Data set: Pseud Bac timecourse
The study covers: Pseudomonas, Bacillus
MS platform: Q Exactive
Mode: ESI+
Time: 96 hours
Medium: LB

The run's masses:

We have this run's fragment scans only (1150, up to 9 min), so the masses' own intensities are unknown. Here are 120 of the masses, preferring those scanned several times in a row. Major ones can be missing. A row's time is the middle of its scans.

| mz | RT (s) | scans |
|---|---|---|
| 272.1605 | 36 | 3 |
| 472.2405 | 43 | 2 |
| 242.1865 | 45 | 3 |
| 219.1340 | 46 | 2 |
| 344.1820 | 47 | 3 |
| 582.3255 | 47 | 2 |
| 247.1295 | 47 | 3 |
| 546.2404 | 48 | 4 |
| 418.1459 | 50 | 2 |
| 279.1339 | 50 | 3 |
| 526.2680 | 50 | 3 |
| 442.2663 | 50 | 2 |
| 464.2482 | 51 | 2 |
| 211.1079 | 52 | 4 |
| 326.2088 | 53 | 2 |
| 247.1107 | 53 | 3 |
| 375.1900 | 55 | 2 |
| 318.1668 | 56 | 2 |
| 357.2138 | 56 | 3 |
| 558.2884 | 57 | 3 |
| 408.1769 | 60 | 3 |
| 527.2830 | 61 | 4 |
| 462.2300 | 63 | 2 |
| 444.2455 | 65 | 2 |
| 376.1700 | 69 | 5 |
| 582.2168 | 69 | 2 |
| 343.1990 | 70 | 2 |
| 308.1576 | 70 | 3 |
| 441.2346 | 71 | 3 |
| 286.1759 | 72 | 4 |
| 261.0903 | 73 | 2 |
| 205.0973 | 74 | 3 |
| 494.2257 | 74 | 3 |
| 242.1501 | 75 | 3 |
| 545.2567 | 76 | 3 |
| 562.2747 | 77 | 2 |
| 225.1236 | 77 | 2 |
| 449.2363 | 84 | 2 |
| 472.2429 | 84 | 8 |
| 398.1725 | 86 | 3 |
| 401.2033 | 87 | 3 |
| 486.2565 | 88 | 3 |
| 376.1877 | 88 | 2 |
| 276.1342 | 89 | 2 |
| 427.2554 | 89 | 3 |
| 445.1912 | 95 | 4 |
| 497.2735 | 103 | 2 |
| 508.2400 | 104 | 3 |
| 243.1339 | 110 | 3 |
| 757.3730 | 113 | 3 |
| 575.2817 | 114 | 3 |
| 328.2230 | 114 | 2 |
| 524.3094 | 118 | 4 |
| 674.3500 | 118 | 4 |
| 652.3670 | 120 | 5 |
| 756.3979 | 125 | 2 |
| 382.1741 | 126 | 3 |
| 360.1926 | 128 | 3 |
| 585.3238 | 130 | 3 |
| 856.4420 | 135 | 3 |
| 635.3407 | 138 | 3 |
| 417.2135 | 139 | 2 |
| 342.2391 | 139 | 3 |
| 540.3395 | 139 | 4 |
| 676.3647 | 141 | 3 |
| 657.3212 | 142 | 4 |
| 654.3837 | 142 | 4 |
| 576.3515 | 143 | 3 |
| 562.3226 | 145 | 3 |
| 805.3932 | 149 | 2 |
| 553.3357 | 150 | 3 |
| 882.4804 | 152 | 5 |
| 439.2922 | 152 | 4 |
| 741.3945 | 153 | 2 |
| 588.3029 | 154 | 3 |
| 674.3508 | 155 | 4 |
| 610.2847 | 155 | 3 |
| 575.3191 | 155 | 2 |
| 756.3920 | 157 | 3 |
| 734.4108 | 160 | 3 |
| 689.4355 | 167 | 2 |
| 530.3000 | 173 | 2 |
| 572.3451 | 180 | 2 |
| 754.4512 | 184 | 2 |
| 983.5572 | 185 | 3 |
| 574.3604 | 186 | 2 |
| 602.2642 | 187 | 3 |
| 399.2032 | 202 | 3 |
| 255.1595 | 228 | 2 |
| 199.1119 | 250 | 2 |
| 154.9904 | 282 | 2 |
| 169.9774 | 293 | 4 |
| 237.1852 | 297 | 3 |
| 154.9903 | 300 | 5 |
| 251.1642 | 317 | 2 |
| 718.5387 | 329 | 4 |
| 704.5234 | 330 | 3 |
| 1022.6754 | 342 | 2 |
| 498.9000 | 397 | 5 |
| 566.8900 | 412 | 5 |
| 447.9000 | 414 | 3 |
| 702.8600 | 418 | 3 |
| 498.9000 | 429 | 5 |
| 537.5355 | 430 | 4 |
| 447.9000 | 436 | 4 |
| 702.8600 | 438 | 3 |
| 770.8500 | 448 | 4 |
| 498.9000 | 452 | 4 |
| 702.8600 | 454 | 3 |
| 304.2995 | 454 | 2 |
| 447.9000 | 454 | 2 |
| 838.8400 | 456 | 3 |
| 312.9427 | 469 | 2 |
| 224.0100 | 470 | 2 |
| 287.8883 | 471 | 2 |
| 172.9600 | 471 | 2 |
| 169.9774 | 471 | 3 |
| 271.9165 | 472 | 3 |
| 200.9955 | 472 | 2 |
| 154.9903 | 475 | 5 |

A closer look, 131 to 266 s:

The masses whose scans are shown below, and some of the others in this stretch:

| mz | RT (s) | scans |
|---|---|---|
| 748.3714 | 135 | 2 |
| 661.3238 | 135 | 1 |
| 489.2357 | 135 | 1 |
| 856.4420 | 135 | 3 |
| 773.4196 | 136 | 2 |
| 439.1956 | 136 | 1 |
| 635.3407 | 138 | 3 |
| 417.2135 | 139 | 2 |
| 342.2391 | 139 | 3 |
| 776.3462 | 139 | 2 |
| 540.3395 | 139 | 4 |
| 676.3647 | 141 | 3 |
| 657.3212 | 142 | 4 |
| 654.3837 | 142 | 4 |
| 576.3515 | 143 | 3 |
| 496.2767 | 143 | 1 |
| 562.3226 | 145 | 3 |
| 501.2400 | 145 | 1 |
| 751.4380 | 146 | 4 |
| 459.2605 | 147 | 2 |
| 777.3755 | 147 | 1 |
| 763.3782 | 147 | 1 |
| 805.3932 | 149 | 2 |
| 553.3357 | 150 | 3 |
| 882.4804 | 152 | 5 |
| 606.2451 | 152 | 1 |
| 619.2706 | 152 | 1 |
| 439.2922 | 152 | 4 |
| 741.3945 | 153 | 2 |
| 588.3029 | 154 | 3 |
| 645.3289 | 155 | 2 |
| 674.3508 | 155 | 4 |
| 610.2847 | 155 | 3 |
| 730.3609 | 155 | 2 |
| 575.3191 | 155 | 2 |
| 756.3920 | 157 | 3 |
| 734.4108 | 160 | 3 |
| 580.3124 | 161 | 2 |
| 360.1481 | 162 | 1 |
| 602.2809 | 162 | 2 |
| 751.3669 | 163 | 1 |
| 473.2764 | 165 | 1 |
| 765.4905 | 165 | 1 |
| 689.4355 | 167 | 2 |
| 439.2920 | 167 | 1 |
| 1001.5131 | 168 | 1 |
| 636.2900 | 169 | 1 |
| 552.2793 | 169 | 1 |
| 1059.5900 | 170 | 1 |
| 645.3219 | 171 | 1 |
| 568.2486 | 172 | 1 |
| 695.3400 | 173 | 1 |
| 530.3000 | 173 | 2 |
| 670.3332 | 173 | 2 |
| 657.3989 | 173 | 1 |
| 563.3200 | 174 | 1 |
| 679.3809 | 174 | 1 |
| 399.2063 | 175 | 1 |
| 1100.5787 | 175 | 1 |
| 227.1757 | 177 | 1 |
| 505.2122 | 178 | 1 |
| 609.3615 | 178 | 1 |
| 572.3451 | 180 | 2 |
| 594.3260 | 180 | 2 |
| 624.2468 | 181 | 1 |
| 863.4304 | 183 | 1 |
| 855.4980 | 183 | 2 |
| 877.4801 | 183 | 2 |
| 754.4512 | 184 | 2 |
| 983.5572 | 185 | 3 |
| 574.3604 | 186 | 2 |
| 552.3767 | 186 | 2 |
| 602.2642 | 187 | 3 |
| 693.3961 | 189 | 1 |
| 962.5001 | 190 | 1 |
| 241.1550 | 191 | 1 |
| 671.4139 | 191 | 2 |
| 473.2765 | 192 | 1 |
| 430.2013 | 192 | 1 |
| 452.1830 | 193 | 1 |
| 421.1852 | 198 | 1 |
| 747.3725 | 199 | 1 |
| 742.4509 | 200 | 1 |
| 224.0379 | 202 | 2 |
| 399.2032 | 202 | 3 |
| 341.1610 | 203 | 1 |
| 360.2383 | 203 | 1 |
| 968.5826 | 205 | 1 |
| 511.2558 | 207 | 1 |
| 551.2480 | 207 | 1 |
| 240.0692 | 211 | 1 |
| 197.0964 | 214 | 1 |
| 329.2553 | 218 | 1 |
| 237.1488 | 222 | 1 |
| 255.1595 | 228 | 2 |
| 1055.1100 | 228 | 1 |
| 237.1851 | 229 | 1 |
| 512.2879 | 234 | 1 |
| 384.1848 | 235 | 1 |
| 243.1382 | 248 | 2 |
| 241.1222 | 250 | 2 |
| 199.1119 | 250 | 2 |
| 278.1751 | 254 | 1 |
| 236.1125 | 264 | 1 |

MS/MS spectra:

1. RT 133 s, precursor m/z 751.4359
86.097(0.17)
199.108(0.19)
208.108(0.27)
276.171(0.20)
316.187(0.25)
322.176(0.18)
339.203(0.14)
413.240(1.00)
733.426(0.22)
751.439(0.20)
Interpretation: Mass differences fit H2O to 733.426. Small ions: 86.097 C5H12N+. No formula scored well. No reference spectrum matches.

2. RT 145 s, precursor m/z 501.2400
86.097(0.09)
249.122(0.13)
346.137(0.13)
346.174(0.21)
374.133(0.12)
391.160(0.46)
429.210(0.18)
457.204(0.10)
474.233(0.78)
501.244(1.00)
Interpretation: Small ions: 86.097 C5H12N+. No formula scored well. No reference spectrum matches.

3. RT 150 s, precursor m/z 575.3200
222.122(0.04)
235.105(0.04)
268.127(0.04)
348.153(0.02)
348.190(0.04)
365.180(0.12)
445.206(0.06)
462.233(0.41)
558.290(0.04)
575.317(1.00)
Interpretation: Ion C26H44N6NaO7+, likely [M+Na]+ of C26H44N6O7; structure open. Likely class: Polypeptides.
Peak assignments:
m/z 222.122 C9H17N3NaO2+
m/z 235.105 C10H16N2NaO3+
m/z 268.127 C10H19N3NaO4+
m/z 348.190 C16H27N3NaO4+
m/z 365.180 C15H26N4NaO5+
m/z 445.206 C20H30N4NaO6+
m/z 462.233 C20H33N5NaO6+
m/z 558.290 C26H41N5NaO7+
m/z 575.317 C26H44N6NaO7+ precursor
Candidates for C26H44N6O7 [M+Na]+, with the chance of each:
CCC(C)C(NC(=O)C(N)CC(N)=O)C(=O)N1CCCC1C(=O)N1CCCC1C(=O)NC(CC(C)C)C(=O)O: 43%
CCC(C)C(NC(=O)C1CCCN1C(=O)C1CCCN1C(=O)C(NC(=O)C(N)CC(N)=O)C(C)CC)C(=O)O (in silico): 3%
not listed: 54%

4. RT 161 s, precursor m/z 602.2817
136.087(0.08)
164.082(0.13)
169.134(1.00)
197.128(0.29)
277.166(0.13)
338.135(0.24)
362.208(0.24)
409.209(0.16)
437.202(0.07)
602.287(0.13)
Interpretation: Ion C29H40N5O9+, likely [M+H]+ of C29H39N5O9; structure open.
Peak assignments:
m/z 136.087 C7H10N3+
m/z 164.082 C8H10N3O+
m/z 169.134 C9H17N2O+
m/z 197.128 C10H17N2O2+
m/z 338.135 C15H20N3O6+
m/z 362.208 C19H28N3O4+
m/z 409.209 C19H29N4O6+
m/z 437.202 C20H29N4O7+
m/z 602.287 C29H40N5O9+ precursor
Candidates for C29H39N5O9 [M+H]+, with the chance of each:
CC(C)C(NC(=O)C1CCCN1C(=O)C(CCC(=O)O)NC(=O)C1CCC(=O)N1)C(=O)NC(Cc1ccccc1)C(=O)O (in silico): 20%
not listed: 80%

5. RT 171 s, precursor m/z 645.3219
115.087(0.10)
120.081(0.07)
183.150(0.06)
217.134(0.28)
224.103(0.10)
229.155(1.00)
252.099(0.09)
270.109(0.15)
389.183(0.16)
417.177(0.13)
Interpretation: Small ions: 120.081 C8H10N+, 115.087 C5H11N2O+. No formula scored well. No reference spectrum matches.

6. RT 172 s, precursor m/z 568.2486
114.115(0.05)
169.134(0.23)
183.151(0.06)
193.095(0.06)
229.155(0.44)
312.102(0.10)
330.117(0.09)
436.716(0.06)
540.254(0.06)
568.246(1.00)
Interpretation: Mass differences fit CO to 540.254. Small ions: 169.134 C9H17N2O+. No formula scored well. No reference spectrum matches.

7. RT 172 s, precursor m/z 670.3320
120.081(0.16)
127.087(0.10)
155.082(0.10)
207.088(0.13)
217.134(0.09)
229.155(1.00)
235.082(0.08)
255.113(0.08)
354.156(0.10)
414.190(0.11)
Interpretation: Small ions: 155.082 C7H11N2O2+, 127.087 C6H11N2O+, 120.081 C8H10N+. No formula scored well. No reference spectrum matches.

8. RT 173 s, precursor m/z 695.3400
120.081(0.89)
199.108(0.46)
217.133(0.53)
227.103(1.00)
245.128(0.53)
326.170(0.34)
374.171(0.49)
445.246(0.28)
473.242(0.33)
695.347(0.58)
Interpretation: Small ions: 120.081 C8H10N+. No formula scored well. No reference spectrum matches.

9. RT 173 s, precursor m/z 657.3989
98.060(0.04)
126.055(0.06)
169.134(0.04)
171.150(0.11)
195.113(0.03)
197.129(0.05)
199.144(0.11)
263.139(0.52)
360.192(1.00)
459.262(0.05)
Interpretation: Likely CC(C)C(N)C(=O)NC(C(=O)NC(C(=O)N1CCCC1C(=O)N1CCCC1C(=O)NC(Cc1ccccc1)C(=O)O)C(C)C)C(C)C or a close isomer (C34H52N6O7, [M+H]+). Likely class: Polypeptides.
Peak assignments:
m/z 98.060 C5H8NO+
m/z 126.055 C6H8NO2+
m/z 169.134 C9H17N2O+
m/z 171.150 C9H19N2O+
m/z 197.129 C10H17N2O2+
m/z 199.144 C10H19N2O2+
m/z 263.139 C14H19N2O3+
m/z 360.192 C19H26N3O4+

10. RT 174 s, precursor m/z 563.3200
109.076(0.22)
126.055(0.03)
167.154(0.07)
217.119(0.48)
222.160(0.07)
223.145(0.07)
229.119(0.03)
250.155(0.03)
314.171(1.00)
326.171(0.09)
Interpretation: Small ions: 167.154 C10H19N2+, 109.076 C6H9N2+. No formula scored well. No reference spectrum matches.

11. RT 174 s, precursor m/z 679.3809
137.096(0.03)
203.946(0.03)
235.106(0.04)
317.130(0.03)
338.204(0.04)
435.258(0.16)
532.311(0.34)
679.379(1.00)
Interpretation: Appears at about the same time as scan 9, and the two masses fit one molecule, C34H52N6O7, as [M+H]+ there and [M+Na]+ here. Likely CC(C)C(N)C(=O)NC(C(=O)NC(C(=O)N1CCCC1C(=O)N1CCCC1C(=O)NC(Cc1ccccc1)C(=O)O)C(C)C)C(C)C or a close isomer (C34H52N6O7, [M+Na]+).
Peak assignments:
m/z 137.096 C9H13O+
m/z 235.106 C10H16N2NaO3+
m/z 532.311 C25H43N5NaO6+
m/z 679.379 C34H52N6NaO7+ precursor

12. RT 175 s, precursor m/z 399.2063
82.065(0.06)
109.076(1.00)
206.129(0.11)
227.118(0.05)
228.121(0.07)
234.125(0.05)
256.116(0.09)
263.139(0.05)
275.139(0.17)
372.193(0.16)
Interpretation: Small ions: 109.076 C6H9N2+, 82.065 C5H8N+. Tentative formulas, best first: C18H31N4O4S+, score 0.21. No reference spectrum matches.

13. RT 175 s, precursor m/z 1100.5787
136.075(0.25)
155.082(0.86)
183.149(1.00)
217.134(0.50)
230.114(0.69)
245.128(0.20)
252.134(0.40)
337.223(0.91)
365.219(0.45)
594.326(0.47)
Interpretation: Tentatively CCC(C)C(NC(=O)C1CCCN1C(=O)CNC(=O)C1CCCN1C(=O)C(Cc1ccccc1)NC(=O)C1CCCN1C(=O)C(Cc1ccc(O)cc1)NC(=O)C(N)C(C)C)C(=O)N1CCCC1C(=O)NC(CC(N)=O)C(=O)O or a related isomer (C55H77N11O13, [M+H]+). Likely class: Carboxylic acids and derivatives.
Peak assignments:
m/z 136.075 C8H10NO+
m/z 155.082 C7H11N2O2+
m/z 183.149 C10H19N2O+
m/z 217.134 C13H17N2O+
m/z 245.128 C14H17N2O2+
m/z 252.134 C12H18N3O3+
Candidates for C55H77N11O13 [M+H]+, with the chance of each:
CCC(C)C(NC(=O)C1CCCN1C(=O)CNC(=O)C1CCCN1C(=O)C(Cc1ccccc1)NC(=O)C1CCCN1C(=O)C(Cc1ccc(O)cc1)NC(=O)C(N)C(C)C)C(=O)N1CCCC1C(=O)NC(CC(N)=O)C(=O)O: 20%
not listed: 80%

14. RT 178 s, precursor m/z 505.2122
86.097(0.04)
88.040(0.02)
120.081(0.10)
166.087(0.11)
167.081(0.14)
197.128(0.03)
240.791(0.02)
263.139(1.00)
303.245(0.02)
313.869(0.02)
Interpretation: Composition C24H33N4O6S+; not identified further.
Peak assignments:
m/z 120.081 C8H10N+
m/z 166.087 C9H12NO2+
m/z 167.081 C8H11N2O2+
m/z 263.139 C14H19N2O3+

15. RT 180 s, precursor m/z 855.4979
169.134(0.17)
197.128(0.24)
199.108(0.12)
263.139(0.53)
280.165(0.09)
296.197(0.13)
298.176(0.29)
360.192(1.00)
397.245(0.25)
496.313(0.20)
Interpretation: Tentatively CC(C)C(NC(=O)C(NC(=O)C1CCCN1C(=O)C(N)C(C)O)C(C)C)C(=O)NC(C(=O)N1CCCC1C(=O)N1CCCC1C(=O)NC(Cc1ccccc1)C(=O)O)C(C)C or a related isomer (C43H66N8O10, [M+H]+). Likely class: Polypeptides.
Peak assignments:
m/z 169.134 C9H17N2O+
m/z 197.128 C10H17N2O2+
m/z 199.108 C9H15N2O3+
m/z 263.139 C14H19N2O3+
m/z 280.165 C14H22N3O3+
m/z 296.197 C15H26N3O3+
m/z 298.176 C14H24N3O4+

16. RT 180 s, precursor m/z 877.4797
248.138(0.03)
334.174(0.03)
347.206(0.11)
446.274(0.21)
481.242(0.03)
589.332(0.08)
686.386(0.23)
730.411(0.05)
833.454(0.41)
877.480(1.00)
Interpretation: Appears at about the same time as scan 15, and the two masses fit one molecule, C43H66N8O10, as [M+H]+ there and [M+Na]+ here. The ion is then C43H66N8NaO10+.
Peak assignments:
m/z 248.138 C11H19N3NaO2+
m/z 877.480 C43H66N8NaO10+ precursor
Candidates for C43H66N8O10 [M+Na]+, with the chance of each:
CC(C)C(NC(=O)C(NC(=O)C1CCCN1C(=O)C(N)C(C)O)C(C)C)C(=O)NC(C(=O)N1CCCC1C(=O)N1CCCC1C(=O)NC(Cc1ccccc1)C(=O)O)C(C)C: 48%
not listed: 52%

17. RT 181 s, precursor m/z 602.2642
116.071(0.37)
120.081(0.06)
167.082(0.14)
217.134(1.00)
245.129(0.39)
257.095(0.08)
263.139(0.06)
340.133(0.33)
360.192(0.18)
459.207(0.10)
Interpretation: Ion C29H40N5O7S+, likely [M+H]+ of C29H39N5O7S; structure open.
Peak assignments:
m/z 116.071 C5H10NO2+
m/z 120.081 C8H10N+
m/z 167.082 C8H11N2O2+
m/z 217.134 C13H17N2O+
m/z 245.129 C14H17N2O2+
m/z 263.139 C14H19N2O3+
m/z 340.133 C15H22N3O4S+
m/z 459.207 C23H31N4O4S+
Candidates for C29H39N5O7S [M+H]+, with the chance of each:
CSCCC(NC(=O)C1CCC(=O)N1)C(=O)N1CCCC1C(=O)NC(Cc1ccccc1)C(=O)N1CCCC1C(=O)O (in silico): 22%
not listed: 78%

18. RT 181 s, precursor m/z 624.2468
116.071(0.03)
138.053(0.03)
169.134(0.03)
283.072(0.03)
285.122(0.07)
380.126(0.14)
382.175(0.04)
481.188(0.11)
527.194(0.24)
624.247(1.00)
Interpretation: Ion C29H39N5NaO7S+, likely [M+Na]+ of C29H39N5O7S; structure open.
Peak assignments:
m/z 116.071 C5H10NO2+
m/z 138.053 C5H9NNaO2+
m/z 169.134 C9H17N2O+
m/z 481.188 C23H30N4NaO4S+
m/z 624.247 C29H39N5NaO7S+ precursor
Candidates for C29H39N5O7S [M+Na]+, with the chance of each:
CSCCC(NC(=O)C1CCC(=O)N1)C(=O)N1CCCC1C(=O)NC(Cc1ccccc1)C(=O)N1CCCC1C(=O)O (in silico): 18%
not listed: 82%

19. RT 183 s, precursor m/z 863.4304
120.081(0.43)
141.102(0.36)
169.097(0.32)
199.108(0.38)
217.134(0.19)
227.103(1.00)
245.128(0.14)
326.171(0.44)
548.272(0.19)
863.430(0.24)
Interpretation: Ion C43H59N8O11+, likely [M+H]+ of C43H58N8O11; structure open.
Peak assignments:
m/z 120.081 C8H10N+
m/z 141.102 C7H13N2O+
m/z 169.097 C8H13N2O2+
m/z 199.108 C9H15N2O3+
m/z 217.134 C13H17N2O+
m/z 227.103 C10H15N2O4+
m/z 245.128 C14H17N2O2+
m/z 548.272 C26H38N5O8+
m/z 863.430 C43H59N8O11+ precursor

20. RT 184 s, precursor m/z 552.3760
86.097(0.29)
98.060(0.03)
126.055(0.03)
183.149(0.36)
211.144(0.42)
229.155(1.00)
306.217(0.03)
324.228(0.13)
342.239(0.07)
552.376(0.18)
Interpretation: Ion C28H50N5O6+, likely [M+H]+ of C28H49N5O6; structure open.
Peak assignments:
m/z 86.097 C5H12N+
m/z 183.149 C10H19N2O+
m/z 211.144 C11H19N2O2+
m/z 229.155 C11H21N2O3+
m/z 324.228 C17H30N3O3+
m/z 342.239 C17H32N3O4+
m/z 552.376 C28H50N5O6+ precursor
Candidates for C28H49N5O6 [M+H]+, with the chance of each:
CC(C)CC(N)C(=O)N1CCCC1C(=O)NC(CC(C)C)C(=O)N1CCCC1C(=O)NC(CC(C)C)C(=O)O: 33%
CCC(C)C(N)C(=O)N1CCCC1C(=O)NC(C(=O)N1CCCC1C(=O)NC(C(=O)O)C(C)CC)C(C)CC (in silico): 10%
not listed: 57%

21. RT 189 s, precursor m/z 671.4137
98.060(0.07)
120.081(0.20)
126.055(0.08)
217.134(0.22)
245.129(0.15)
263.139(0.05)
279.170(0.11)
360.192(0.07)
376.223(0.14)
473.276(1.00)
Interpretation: Ion C35H55N6O7+, likely [M+H]+ of C35H54N6O7; structure open.
Peak assignments:
m/z 98.060 C5H8NO+
m/z 120.081 C8H10N+
m/z 126.055 C6H8NO2+
m/z 217.134 C13H17N2O+
m/z 245.129 C14H17N2O2+
m/z 263.139 C14H19N2O3+
m/z 279.170 C15H23N2O3+
m/z 360.192 C19H26N3O4+
m/z 376.223 C20H30N3O4+
m/z 473.276 C25H37N4O5+
Candidates for C35H54N6O7 [M+H]+, with the chance of each:
CC(C)CC(NC(=O)C(Cc1ccccc1)NC(=O)C1CCCN1C(=O)C1CCCN1C(=O)C(NC(=O)C(N)C(C)C)C(C)C)C(=O)O: 47%
CCC(C)C(NC(=O)C(Cc1ccccc1)NC(=O)C1CCCN1C(=O)C1CCCN1C(=O)C(NC(=O)C(N)C(C)C)C(C)C)C(=O)O (in silico): 3%
not listed: 50%

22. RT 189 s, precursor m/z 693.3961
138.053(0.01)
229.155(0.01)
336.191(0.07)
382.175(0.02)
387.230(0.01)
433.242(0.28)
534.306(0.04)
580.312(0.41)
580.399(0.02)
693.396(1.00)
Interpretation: Appears at about the same time as scan 21, and the two masses fit one molecule, C35H54N6O7, as [M+H]+ there and [M+Na]+ here. The ion is then C35H54N6NaO7+.
Candidates for C35H54N6O7 [M+Na]+, with the chance of each:
CC(C)CC(NC(=O)C(Cc1ccccc1)NC(=O)C1CCCN1C(=O)C1CCCN1C(=O)C(NC(=O)C(N)C(C)C)C(C)C)C(=O)O: 45%
CCC(C)C(NC(=O)C(Cc1ccccc1)NC(=O)C1CCCN1C(=O)C1CCCN1C(=O)C(NC(=O)C(N)C(C)C)C(C)C)C(=O)O (in silico): 5%
not listed: 50%

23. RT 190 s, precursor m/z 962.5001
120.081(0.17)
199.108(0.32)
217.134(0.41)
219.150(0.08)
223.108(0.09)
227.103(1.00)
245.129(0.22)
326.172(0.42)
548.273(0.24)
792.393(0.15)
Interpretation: Ion C48H68N9O12+, likely [M+H]+ of C48H67N9O12; structure open.
Peak assignments:
m/z 120.081 C8H10N+
m/z 199.108 C9H15N2O3+
m/z 217.134 C13H17N2O+
m/z 219.150 C13H19N2O+
m/z 223.108 C11H15N2O3+
m/z 245.129 C14H17N2O2+
Candidates for C48H67N9O12 [M+H]+, with the chance of each:
CC(NC(=O)C(N)C(C)C)C(=O)N1CCCC1C(=O)NC(Cc1ccccc1)C(=O)N1CCCC1C(=O)NC(CCC(=O)O)C(=O)NC(C(=O)NC(Cc1ccccc1)C(=O)NCC(=O)O)C(C)C (in silico): 11%
not listed: 89%

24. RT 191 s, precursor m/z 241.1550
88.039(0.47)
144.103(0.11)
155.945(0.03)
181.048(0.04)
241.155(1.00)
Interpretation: Ion C12H21N2O3+, likely [M+H]+ of C12H20N2O3; structure open.
Peak assignments:
m/z 88.039 C3H6NO2+
m/z 144.103 C7H14NO2+
m/z 241.155 C12H21N2O3+ precursor

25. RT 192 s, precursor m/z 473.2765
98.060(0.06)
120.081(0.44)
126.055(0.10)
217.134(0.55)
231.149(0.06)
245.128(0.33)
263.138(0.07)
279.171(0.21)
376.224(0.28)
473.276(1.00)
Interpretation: Ion C25H37N4O5+, likely [M+H]+ of C25H36N4O5; structure open.
Peak assignments:
m/z 98.060 C5H8NO+
m/z 120.081 C8H10N+
m/z 126.055 C6H8NO2+
m/z 217.134 C13H17N2O+
m/z 231.149 C14H19N2O+
m/z 245.128 C14H17N2O2+
m/z 279.171 C15H23N2O3+
m/z 376.224 C20H30N3O4+
m/z 473.276 C25H37N4O5+ precursor
Candidates for C25H36N4O5 [M+H]+, with the chance of each:
CC(C)CC(NC(=O)C(Cc1ccccc1)NC(=O)C1CCCN1C(=O)C1CCCN1)C(=O)O (in silico): 9%
CCC(C)C(NC(=O)C(Cc1ccccc1)NC(=O)C1CCCN1C(=O)C1CCCN1)C(=O)O (in silico): 6%
not listed: 85%

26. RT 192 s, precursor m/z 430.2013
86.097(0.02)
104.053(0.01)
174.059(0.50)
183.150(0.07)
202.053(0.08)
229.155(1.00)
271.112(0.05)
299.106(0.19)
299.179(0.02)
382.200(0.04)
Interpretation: Ion C19H32N3O6S+, likely [M+H]+ of C19H31N3O6S; structure open. Likely class: Carboxylic acids and derivatives.
Peak assignments:
m/z 174.059 C7H12NO2S+
m/z 183.150 C10H19N2O+
m/z 202.053 C8H12NO3S+
m/z 229.155 C11H21N2O3+
m/z 271.112 C12H19N2O3S+
m/z 299.106 C13H19N2O4S+

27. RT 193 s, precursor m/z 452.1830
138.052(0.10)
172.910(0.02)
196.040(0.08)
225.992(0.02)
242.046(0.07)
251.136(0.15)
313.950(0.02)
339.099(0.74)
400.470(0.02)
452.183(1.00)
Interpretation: Appears at about the same time as scan 26, and together they fit one molecule, C19H31N3O6S, as [M+H]+ there and [M+Na]+ here. The ion is then C19H31N3NaO6S+.
Peak assignments:
m/z 138.052 C5H9NNaO2+
m/z 196.040 C7H11NNaO2S+
m/z 251.136 C11H20N2NaO3+
m/z 339.099 C13H20N2NaO5S+
m/z 452.183 C19H31N3NaO6S+ precursor

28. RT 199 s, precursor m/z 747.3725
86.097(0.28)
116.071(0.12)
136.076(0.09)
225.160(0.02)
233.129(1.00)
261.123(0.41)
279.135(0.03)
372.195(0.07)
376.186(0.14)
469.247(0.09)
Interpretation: Ion C39H51N6O9+, likely [M+H]+ of C39H50N6O9; structure open. Likely class: Polypeptides.
Peak assignments:
m/z 86.097 C5H12N+
m/z 116.071 C5H10NO2+
m/z 136.076 C8H10NO+
m/z 233.129 C13H17N2O2+
m/z 261.123 C14H17N2O3+
m/z 372.195 C25H26NO2+
m/z 376.186 C19H26N3O5+
Candidates for C39H50N6O9 [M+H]+, with the chance of each:
CC(C)CC(NC(=O)C(Cc1ccccc1)NC(=O)C1CCC(=O)N1)C(=O)N1CCCC1C(=O)NC(Cc1ccc(O)cc1)C(=O)N1CCCC1C(=O)O (in silico): 18%
not listed: 82%

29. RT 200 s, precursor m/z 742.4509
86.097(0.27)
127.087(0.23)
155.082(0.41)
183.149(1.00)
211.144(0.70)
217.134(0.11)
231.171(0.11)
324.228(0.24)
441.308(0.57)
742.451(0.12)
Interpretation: Ion C38H60N7O8+, likely [M+H]+ of C38H59N7O8; structure open.
Peak assignments:
m/z 86.097 C5H12N+
m/z 127.087 C6H11N2O+
m/z 155.082 C7H11N2O2+
m/z 183.149 C10H19N2O+
m/z 211.144 C11H19N2O2+
m/z 217.134 C13H17N2O+
m/z 231.171 C11H23N2O3+
m/z 324.228 C17H30N3O3+
m/z 441.308 C22H41N4O5+
m/z 742.451 C38H60N7O8+ precursor
Candidates for C38H59N7O8 [M+H]+, with the chance of each:
CCC(C)C(NC(=O)C(NC(=O)C1CCCN1C(=O)C(Cc1ccccc1)NC(=O)C1CCCN1C(=O)CN)C(C)CC)C(=O)NC(C(=O)O)C(C)C: 48%
CCC(C)C(NC(=O)C1CCCN1C(=O)C(Cc1ccccc1)NC(=O)C1CCCN1C(=O)CN)C(=O)NC(CC(C)C)C(=O)NC(C(=O)O)C(C)C: 12%
not listed: 40%

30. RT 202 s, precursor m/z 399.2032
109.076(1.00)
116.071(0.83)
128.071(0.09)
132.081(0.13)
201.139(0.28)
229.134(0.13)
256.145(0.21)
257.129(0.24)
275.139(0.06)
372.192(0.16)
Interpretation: Ion C21H27N4O4+, likely [M+H]+ of C21H26N4O4; structure open. Likely class: Carboxylic acids and derivatives.
Peak assignments:
m/z 109.076 C6H9N2+
m/z 116.071 C5H10NO2+
m/z 128.071 C6H10NO2+
m/z 132.081 C9H10N+
m/z 201.139 C13H17N2+
m/z 229.134 C14H17N2O+
m/z 256.145 C15H18N3O+
m/z 257.129 C15H17N2O2+
m/z 275.139 C15H19N2O3+
m/z 372.192 C20H26N3O4+
Candidates for C21H26N4O4 [M+H]+, with the chance of each:
N#CCN1CCCC1C(=O)NC(Cc1ccccc1)C(=O)N1CCCC1C(=O)O (in silico): 17%
not listed: 83%

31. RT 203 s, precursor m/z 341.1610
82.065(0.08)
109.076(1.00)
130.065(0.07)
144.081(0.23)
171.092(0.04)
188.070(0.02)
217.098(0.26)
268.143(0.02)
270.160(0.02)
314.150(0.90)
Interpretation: Ion C18H21N4O3+, likely [M+H]+ of C18H20N4O3; structure open.
Peak assignments:
m/z 82.065 C5H8N+
m/z 109.076 C6H9N2+
m/z 130.065 C9H8N+
m/z 144.081 C10H10N+
m/z 217.098 C12H13N2O2+
m/z 314.150 C17H20N3O3+
Candidates for C18H20N4O3 [M+H]+, with the chance of each:
N#CCN1CCCC1C(=O)NC(Cc1c[nH]c2ccccc12)C(=O)O (in silico): 22%
not listed: 78%

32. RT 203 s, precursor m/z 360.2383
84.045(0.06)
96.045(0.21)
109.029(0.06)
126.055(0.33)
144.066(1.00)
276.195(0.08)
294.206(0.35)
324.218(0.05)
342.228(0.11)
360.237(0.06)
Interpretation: Composition C18H34NO6+; not identified further.
Peak assignments:
m/z 84.045 C4H6NO+
m/z 96.045 C5H6NO+
m/z 109.029 C6H5O2+
m/z 126.055 C6H8NO2+
m/z 144.066 C6H10NO3+
m/z 276.195 C17H26NO2+
m/z 294.206 C17H28NO3+
m/z 324.218 C18H30NO4+
m/z 342.228 C18H32NO5+
m/z 360.237 C18H34NO6+ precursor

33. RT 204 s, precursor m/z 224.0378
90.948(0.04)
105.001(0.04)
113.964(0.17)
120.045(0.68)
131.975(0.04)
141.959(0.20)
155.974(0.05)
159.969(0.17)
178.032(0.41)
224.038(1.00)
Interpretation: Dihydroaeruginoic acid, O=C(O)C1CSC(c2ccccc2O)=N1; C10H9NO3S, [M+H]+. No standard was run. Likely class: Carboxylic acids and derivatives.
Peak assignments:
m/z 105.001 C3H5O2S+
m/z 113.964 C3NO2S+
m/z 120.045 C7H6NO+
m/z 131.975 C3H2NO3S+
m/z 141.959 C4NO3S+
m/z 178.032 C9H8NOS+
m/z 224.038 C10H10NO3S+ precursor
Candidates for C10H9NO3S [M+H]+, with the chance of each:
Dihydroaeruginoic acid, O=C(O)C1CSC(c2ccccc2O)=N1: 93%
not listed: 7%

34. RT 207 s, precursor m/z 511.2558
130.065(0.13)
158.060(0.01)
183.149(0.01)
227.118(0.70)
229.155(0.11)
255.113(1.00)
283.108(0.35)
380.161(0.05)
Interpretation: Ion C27H35N4O6+, likely [M+H]+ of C27H34N4O6; structure open.
Peak assignments:
m/z 130.065 C9H8N+
m/z 227.118 C14H15N2O+
m/z 229.155 C11H21N2O3+
m/z 255.113 C15H15N2O2+
m/z 283.108 C16H15N2O3+
m/z 380.161 C21H22N3O4+

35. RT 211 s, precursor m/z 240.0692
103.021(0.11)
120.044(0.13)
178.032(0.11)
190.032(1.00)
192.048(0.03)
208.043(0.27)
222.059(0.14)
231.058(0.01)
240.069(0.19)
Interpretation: Ion C11H14NO3S+, likely [M+H]+ of C11H13NO3S; structure open.
Peak assignments:
m/z 103.021 C4H7OS+
m/z 120.044 C7H6NO+
m/z 178.032 C9H8NOS+
m/z 190.032 C10H8NOS+
m/z 208.043 C10H10NO2S+
m/z 222.059 C11H12NO2S+
m/z 240.069 C11H14NO3S+ precursor
Candidates for C11H13NO3S [M+H]+, with the chance of each:
COC(O)C1CSC(c2ccccc2O)=N1 (in silico): 9%
COCC1(O)CSC(c2ccccc2O)=N1 (in silico): 4%
COC1(CO)CSC(c2ccccc2O)=N1 (in silico): 3%
COC1SC(c2ccccc2O)=NC1CO (in silico): 3%
not listed: 81%

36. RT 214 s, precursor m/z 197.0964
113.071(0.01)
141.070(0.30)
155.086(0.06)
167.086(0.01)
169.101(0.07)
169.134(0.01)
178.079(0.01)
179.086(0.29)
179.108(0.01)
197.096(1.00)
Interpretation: Composition C14H13O+; not identified further.
Peak assignments:
m/z 141.070 C11H9+
m/z 155.086 C12H11+
m/z 169.101 C13H13+
m/z 179.086 C14H11+
m/z 197.096 C14H13O+ precursor

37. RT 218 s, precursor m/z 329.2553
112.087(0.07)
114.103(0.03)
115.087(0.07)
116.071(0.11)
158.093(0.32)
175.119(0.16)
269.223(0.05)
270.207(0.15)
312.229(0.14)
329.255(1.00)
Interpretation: [M+H]+, C16H32N4O3, CCCCCCCCCC(=O)NC(CCCN=C(N)N)C(=O)O, C10:0 N-Acyl Arginine [level 2].
Peak assignments:
m/z 112.087 C5H10N3+
m/z 114.103 C5H12N3+
m/z 115.087 C5H11N2O+
m/z 116.071 C5H10NO2+
m/z 158.093 C6H12N3O2+ (piece *C(CCCN=C(N)N)C(=O)O)
m/z 175.119 C6H15N4O2+ (piece *NC(CCCN=C(N)N)C(=O)O)
m/z 269.223 C15H29N2O2+
m/z 270.207 C15H28NO3+ (piece *CCCC(NC(=O)CCCCCCCCC)C(=O)O)
m/z 312.229 C16H30N3O3+
m/z 329.255 C16H33N4O3+ precursor

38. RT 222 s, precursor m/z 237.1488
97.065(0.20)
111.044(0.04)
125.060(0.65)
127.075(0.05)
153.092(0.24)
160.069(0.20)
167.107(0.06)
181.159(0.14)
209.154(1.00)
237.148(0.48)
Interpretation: Composition C14H21O3+; not identified further.
Peak assignments:
m/z 97.065 C6H9O+
m/z 111.044 C6H7O2+
m/z 125.060 C7H9O2+
m/z 127.075 C7H11O2+
m/z 153.092 C9H13O2+
m/z 167.107 C10H15O2+
m/z 181.159 C12H21O+
m/z 209.154 C13H21O2+
m/z 237.148 C14H21O3+ precursor

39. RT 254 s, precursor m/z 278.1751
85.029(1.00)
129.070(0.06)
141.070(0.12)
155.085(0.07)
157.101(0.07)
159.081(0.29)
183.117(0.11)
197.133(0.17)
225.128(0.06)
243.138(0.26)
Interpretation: Composition C16H24NO3+; not identified further.
Peak assignments:
m/z 85.029 C4H5O2+
m/z 129.070 C10H9+
m/z 141.070 C11H9+
m/z 157.101 C12H13+
m/z 159.081 C11H11O+
m/z 183.117 C14H15+
m/z 197.133 C15H17+
m/z 225.128 C16H17O+
m/z 243.138 C16H19O2+

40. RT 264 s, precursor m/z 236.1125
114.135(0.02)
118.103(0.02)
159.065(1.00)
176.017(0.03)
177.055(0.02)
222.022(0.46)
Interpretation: Tentatively triacetin, CC(=O)OCC(COC(C)=O)OC(C)=O (C9H14O6, [M+NH4]+).
Peak assignments:
m/z 159.065 C7H11O4+
Candidates for C9H14O6 [M+NH4]+, with the chance of each:
triacetin, CC(=O)OCC(COC(C)=O)OC(C)=O: 53%
not listed: 47%

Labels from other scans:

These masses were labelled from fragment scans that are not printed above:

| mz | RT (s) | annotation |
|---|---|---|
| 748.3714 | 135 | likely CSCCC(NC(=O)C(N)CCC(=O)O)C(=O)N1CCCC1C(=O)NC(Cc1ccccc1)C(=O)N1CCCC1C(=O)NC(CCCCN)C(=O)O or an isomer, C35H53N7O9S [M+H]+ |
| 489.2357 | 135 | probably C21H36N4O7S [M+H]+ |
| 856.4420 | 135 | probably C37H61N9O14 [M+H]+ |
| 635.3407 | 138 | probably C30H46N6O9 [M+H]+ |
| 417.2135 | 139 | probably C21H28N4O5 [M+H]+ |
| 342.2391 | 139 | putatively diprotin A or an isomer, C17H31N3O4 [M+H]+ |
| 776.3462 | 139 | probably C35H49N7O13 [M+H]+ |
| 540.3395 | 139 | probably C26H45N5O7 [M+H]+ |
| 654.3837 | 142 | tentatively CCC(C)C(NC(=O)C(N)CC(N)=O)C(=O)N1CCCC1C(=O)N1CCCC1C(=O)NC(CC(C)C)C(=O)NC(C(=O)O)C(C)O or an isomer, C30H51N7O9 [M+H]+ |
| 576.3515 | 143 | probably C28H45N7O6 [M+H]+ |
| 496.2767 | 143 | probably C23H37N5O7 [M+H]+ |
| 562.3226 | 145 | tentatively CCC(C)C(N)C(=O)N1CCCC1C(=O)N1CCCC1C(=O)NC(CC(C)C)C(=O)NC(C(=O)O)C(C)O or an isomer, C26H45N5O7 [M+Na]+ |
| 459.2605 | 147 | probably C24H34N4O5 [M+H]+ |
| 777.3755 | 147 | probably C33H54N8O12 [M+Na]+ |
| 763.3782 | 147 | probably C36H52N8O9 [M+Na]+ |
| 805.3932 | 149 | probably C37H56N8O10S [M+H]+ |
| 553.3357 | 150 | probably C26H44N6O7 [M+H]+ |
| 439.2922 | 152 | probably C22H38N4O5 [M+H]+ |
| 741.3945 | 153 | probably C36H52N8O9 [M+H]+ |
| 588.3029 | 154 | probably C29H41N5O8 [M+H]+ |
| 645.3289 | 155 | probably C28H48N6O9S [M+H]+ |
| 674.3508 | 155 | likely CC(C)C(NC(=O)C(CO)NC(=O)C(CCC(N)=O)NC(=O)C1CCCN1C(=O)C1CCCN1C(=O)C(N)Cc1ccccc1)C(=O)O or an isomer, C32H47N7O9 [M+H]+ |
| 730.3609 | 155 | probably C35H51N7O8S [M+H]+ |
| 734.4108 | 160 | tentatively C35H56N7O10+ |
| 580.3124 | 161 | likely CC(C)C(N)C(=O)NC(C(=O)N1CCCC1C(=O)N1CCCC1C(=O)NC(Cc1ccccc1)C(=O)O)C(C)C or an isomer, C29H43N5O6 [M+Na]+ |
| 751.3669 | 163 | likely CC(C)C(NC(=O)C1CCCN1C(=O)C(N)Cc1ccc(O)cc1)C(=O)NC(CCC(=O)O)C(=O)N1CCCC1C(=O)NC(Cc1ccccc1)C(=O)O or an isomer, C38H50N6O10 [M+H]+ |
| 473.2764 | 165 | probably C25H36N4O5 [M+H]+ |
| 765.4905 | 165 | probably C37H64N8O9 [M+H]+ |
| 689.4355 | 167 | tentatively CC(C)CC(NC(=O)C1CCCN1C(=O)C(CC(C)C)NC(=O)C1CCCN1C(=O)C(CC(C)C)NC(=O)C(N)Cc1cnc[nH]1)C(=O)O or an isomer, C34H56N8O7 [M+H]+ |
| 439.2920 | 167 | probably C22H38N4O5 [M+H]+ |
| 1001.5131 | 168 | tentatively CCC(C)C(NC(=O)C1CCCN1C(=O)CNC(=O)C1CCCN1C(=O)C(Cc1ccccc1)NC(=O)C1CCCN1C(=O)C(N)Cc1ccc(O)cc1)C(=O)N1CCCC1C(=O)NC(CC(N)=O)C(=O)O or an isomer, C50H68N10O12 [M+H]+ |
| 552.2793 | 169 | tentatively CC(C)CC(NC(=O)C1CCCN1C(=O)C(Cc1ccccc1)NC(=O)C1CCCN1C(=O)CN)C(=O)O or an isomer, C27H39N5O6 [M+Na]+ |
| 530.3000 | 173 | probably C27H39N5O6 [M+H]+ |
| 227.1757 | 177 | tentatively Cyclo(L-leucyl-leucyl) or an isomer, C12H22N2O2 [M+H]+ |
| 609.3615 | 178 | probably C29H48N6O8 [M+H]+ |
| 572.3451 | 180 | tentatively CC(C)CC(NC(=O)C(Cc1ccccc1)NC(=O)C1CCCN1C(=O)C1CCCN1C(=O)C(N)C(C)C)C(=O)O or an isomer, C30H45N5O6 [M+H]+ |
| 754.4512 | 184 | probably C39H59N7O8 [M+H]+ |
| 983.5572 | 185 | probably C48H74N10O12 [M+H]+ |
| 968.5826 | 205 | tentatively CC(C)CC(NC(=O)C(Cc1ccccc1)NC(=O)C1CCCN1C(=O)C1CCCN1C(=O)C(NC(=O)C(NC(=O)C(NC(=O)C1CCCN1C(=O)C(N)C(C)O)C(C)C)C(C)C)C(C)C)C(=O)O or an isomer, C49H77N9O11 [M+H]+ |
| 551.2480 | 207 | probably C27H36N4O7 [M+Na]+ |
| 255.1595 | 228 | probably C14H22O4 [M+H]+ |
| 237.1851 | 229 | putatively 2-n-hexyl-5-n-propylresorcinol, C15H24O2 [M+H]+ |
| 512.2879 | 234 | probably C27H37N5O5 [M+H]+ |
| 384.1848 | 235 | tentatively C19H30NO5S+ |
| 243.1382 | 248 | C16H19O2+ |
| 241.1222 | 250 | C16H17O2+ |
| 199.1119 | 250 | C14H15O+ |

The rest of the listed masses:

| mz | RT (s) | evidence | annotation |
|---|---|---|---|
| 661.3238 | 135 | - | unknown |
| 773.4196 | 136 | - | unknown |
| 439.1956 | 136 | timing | probably [M+Na]+ of the molecule that gives 417.2135 (C21H28N4O5) |
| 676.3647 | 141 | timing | probably [M+Na]+ of the molecule that gives 654.3837 (C30H51N7O9) |
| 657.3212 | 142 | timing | probably [M+Na]+ of the molecule that gives 635.3407 (C30H46N6O9) |
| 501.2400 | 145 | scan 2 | unknown |
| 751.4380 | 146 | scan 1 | unknown |
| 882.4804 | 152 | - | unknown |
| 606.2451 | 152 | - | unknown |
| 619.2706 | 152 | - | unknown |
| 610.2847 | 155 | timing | probably [M+Na]+ of the molecule that gives 588.3029 (C29H41N5O8) |
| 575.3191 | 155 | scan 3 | probably C26H44N6O7 [M+Na]+ |
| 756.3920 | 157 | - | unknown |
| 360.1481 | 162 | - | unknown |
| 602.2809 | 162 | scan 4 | probably C29H39N5O9 [M+H]+ |
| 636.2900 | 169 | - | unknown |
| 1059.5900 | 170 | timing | probably [2M+H]+ of the molecule that gives 552.2793 (C27H39N5O6) |
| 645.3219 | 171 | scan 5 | unknown |
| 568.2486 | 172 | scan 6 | unknown |
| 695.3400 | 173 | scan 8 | unknown |
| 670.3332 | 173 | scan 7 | unknown |
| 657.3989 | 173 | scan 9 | likely CC(C)C(N)C(=O)NC(C(=O)NC(C(=O)N1CCCC1C(=O)N1CCCC1C(=O)NC(Cc1ccccc1)C(=O)O)C(C)C)C(C)C or an isomer, C34H52N6O7 [M+H]+ |
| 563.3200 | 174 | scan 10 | unknown |
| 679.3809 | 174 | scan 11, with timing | probably [M+Na]+ of the molecule that gives 657.3989 (C34H52N6O7) |
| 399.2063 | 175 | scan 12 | unknown |
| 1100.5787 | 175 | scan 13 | tentatively CCC(C)C(NC(=O)C1CCCN1C(=O)CNC(=O)C1CCCN1C(=O)C(Cc1ccccc1)NC(=O)C1CCCN1C(=O)C(Cc1ccc(O)cc1)NC(=O)C(N)C(C)C)C(=O)N1CCCC1C(=O)NC(CC(N)=O)C(=O)O or an isomer, C55H77N11O13 [M+H]+ |
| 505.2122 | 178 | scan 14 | C24H33N4O6S+ |
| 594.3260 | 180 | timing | probably [M+Na]+ of the molecule that gives 572.3451 (C30H45N5O6) |
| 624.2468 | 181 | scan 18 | probably C29H39N5O7S [M+Na]+ |
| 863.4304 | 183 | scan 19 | probably C43H58N8O11 [M+H]+ |
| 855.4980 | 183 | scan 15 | tentatively CC(C)C(NC(=O)C(NC(=O)C1CCCN1C(=O)C(N)C(C)O)C(C)C)C(=O)NC(C(=O)N1CCCC1C(=O)N1CCCC1C(=O)NC(Cc1ccccc1)C(=O)O)C(C)C or an isomer, C43H66N8O10 [M+H]+ |
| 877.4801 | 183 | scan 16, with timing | probably [M+Na]+ of the molecule that gives 855.4980 (C43H66N8O10) |
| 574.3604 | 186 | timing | probably [M+Na]+ of the molecule that gives 552.3767 (C28H49N5O6) |
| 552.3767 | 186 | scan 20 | probably C28H49N5O6 [M+H]+ |
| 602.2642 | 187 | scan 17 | probably C29H39N5O7S [M+H]+ |
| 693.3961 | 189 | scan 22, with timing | probably [M+Na]+ of the molecule that gives 671.4139 (C35H54N6O7) |
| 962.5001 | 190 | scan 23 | probably C48H67N9O12 [M+H]+ |
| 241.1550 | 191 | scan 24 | probably C12H20N2O3 [M+H]+ |
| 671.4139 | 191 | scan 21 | probably C35H54N6O7 [M+H]+ |
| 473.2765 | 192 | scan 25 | probably C25H36N4O5 [M+H]+ |
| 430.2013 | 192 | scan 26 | probably C19H31N3O6S [M+H]+ |
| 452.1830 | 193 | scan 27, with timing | probably [M+Na]+ of the molecule that gives 430.2013 (C19H31N3O6S) |
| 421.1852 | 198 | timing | probably [M+Na]+ of the molecule that gives 399.2032 (C21H26N4O4) |
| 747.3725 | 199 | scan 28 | probably C39H50N6O9 [M+H]+ |
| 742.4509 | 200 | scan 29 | probably C38H59N7O8 [M+H]+ |
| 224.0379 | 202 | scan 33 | Dihydroaeruginoic acid, C10H9NO3S [M+H]+ |
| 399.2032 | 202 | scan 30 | probably C21H26N4O4 [M+H]+ |
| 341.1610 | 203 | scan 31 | probably C18H20N4O3 [M+H]+ |
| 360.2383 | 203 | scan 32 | C18H34NO6+ |
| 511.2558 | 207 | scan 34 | probably C27H34N4O6 [M+H]+ |
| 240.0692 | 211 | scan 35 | probably C11H13NO3S [M+H]+ |
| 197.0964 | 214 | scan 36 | C14H13O+ |
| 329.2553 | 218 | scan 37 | putatively C10:0 N-Acyl Arginine, C16H32N4O3 [M+H]+ |
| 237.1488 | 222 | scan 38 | C14H21O3+ |
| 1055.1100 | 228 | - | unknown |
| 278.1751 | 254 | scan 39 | C16H24NO3+ |
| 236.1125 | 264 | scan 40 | tentatively triacetin, C9H14O6 [M+NH4]+ |

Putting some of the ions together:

- At 138 s, 2 masses probably come from one molecule, C30H46N6O9: 635.3407 [M+H]+ and 657.3212 [M+Na]+.
- At 139 s, 2 masses probably come from one molecule, C21H28N4O5: 417.2135 [M+H]+ and 439.1956 [M+Na]+.
- At 142 s, 2 masses probably come from one molecule, tentatively CCC(C)C(NC(=O)C(N)CC(N)=O)C(=O)N1CCCC1C(=O)N1CCCC1C(=O)NC(CC(C)C)C(=O)NC(C(=O)O)C(C)O or an isomer (C30H51N7O9): 654.3837 [M+H]+ and 676.3647 [M+Na]+.
- At 154 s, 2 masses probably come from one molecule, C29H41N5O8: 588.3029 [M+H]+ and 610.2847 [M+Na]+.
- At 169 s, 2 masses probably come from one molecule, tentatively CC(C)CC(NC(=O)C1CCCN1C(=O)C(Cc1ccccc1)NC(=O)C1CCCN1C(=O)CN)C(=O)O or an isomer (C27H39N5O6): 552.2793 [M+Na]+ and 1059.5900 [2M+H]+.
- At 173 s, 2 masses probably come from one molecule, likely CC(C)C(N)C(=O)NC(C(=O)NC(C(=O)N1CCCC1C(=O)N1CCCC1C(=O)NC(Cc1ccccc1)C(=O)O)C(C)C)C(C)C or an isomer (C34H52N6O7): 657.3989 [M+H]+ and 679.3809 [M+Na]+.
- At 180 s, 2 masses probably come from one molecule, tentatively CC(C)CC(NC(=O)C(Cc1ccccc1)NC(=O)C1CCCN1C(=O)C1CCCN1C(=O)C(N)C(C)C)C(=O)O or an isomer (C30H45N5O6): 572.3451 [M+H]+ and 594.3260 [M+Na]+.
- At 183 s, 2 masses probably come from one molecule, tentatively CC(C)C(NC(=O)C(NC(=O)C1CCCN1C(=O)C(N)C(C)O)C(C)C)C(=O)NC(C(=O)N1CCCC1C(=O)N1CCCC1C(=O)NC(Cc1ccccc1)C(=O)O)C(C)C or an isomer (C43H66N8O10): 855.4980 [M+H]+ and 877.4801 [M+Na]+.
- At 186 s, 2 masses probably come from one molecule, C28H49N5O6: 552.3767 [M+H]+ and 574.3604 [M+Na]+.
- At 191 s, 2 masses probably come from one molecule, C35H54N6O7: 671.4139 [M+H]+ and 693.3961 [M+Na]+.
- At 192 s, 2 masses probably come from one molecule, C19H31N3O6S: 430.2013 [M+H]+ and 452.1830 [M+Na]+.
- At 202 s, 2 masses probably come from one molecule, C21H26N4O4: 399.2032 [M+H]+ and 421.1852 [M+Na]+.